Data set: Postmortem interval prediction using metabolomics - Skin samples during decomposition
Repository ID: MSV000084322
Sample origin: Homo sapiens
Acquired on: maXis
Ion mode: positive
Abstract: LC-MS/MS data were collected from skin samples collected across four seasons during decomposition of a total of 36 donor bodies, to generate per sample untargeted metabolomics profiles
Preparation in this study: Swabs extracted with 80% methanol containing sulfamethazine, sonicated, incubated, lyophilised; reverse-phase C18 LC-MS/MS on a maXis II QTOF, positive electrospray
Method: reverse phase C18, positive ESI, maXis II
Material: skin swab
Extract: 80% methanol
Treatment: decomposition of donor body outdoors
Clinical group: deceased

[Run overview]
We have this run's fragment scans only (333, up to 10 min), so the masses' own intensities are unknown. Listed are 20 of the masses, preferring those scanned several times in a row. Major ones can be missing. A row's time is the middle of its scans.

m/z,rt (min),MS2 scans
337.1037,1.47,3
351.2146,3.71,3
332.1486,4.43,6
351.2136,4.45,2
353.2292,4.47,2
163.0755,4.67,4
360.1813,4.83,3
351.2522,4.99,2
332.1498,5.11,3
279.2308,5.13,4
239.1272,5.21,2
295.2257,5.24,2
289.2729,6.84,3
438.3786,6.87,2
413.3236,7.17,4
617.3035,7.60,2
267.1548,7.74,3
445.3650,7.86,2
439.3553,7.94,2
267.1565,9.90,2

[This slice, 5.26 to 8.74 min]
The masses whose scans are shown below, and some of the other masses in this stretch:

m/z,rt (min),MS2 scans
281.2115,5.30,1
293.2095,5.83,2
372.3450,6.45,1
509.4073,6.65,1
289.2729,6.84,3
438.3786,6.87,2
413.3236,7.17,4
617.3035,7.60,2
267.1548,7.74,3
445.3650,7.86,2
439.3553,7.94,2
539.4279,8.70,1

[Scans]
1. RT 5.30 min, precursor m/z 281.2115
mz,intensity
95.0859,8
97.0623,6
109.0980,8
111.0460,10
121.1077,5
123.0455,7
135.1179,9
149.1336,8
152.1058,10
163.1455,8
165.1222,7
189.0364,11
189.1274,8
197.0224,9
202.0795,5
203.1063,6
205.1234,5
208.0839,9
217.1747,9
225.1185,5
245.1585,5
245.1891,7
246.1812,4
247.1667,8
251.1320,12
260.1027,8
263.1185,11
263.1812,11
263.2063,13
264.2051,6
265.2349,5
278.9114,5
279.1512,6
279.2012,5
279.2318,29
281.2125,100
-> Best ion formula, uncertain: C17H29O3+.

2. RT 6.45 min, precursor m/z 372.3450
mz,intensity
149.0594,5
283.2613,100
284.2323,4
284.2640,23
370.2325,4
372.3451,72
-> Tentatively 2-hexadecanoyloxyethyl-(2-hydroxyethyl)-dimethylazanium, CCCCCCCCCCCCCCCC(=O)OCC[N+](C)(C)CCO or a related isomer (C22H46NO3, [M]+). A better scan would help confirm this.
Peak formulas, by exact mass:
- 372.3451 C22H46NO3+ precursor
- 283.2613 C18H35O2+ (loss of C4H11NO)

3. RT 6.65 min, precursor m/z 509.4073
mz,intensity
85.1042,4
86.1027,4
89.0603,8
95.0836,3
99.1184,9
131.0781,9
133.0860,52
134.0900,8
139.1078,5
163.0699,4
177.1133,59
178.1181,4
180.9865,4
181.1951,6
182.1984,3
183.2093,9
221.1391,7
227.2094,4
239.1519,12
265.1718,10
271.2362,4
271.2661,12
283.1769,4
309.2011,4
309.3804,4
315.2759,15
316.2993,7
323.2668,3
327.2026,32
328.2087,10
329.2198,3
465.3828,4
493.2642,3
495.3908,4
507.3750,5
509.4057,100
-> Best ion formula, uncertain: C27H57O8+. A better scan would help confirm this.
Peak formulas, by exact mass:
- 509.4057 C27H57O8+ precursor
- 495.3908 C26H55O8+ (loss of CH2)
- 465.3828 C25H53O7+ (loss of C2H4O)
- 327.2026 C14H31O8+
- 283.1769 C12H27O7+
- 271.2661 C17H35O2+
- 183.2093 C13H27+
- 181.1951 C13H25+
- 99.1184 C7H15+
Candidates for C27H56O8 [M+H]+, with the chance of each:
- CCCCCCCCCCCCCOCCOCCOCCOCCOCCOCCOCCO, p=0.03
- CCCCCCCCC(CCCC)OCCOCCOCCOCCOCCOCCOCCO, p=0.03
- CCCCCCCC(CCCCC)OCCOCCOCCOCCOCCOCCOCCO, p=0.03
- CC(C)CCCCCCCCCCOCCOCCOCCOCCOCCOCCOCCO, p=0.03
- something else, p=0.88

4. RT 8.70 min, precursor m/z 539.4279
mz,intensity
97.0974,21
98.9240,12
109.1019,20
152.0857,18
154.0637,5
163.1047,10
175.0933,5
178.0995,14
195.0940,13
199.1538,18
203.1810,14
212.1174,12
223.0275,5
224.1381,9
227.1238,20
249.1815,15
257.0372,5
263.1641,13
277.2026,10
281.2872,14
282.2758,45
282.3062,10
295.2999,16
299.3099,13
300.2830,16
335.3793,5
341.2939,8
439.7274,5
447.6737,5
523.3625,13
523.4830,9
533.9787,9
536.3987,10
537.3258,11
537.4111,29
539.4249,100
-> Best ion formula, uncertain: C32H59O6+. This spectrum alone may not be enough to confirm it.

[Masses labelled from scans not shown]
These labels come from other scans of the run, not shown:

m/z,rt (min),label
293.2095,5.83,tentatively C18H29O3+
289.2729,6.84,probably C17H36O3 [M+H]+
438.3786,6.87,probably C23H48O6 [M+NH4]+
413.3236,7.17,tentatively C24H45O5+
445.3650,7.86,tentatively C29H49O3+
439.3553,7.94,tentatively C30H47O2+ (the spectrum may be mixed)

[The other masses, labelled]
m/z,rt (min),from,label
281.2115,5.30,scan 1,tentatively C17H29O3+
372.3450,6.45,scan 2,"tentatively 2-hexadecanoyloxyethyl-(2-hydroxyethyl)-dimethylazanium or an isomer, C22H46NO3 [M]+"
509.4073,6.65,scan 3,tentatively C27H57O8+
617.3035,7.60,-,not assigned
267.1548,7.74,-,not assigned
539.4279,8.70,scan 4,tentatively C32H59O6+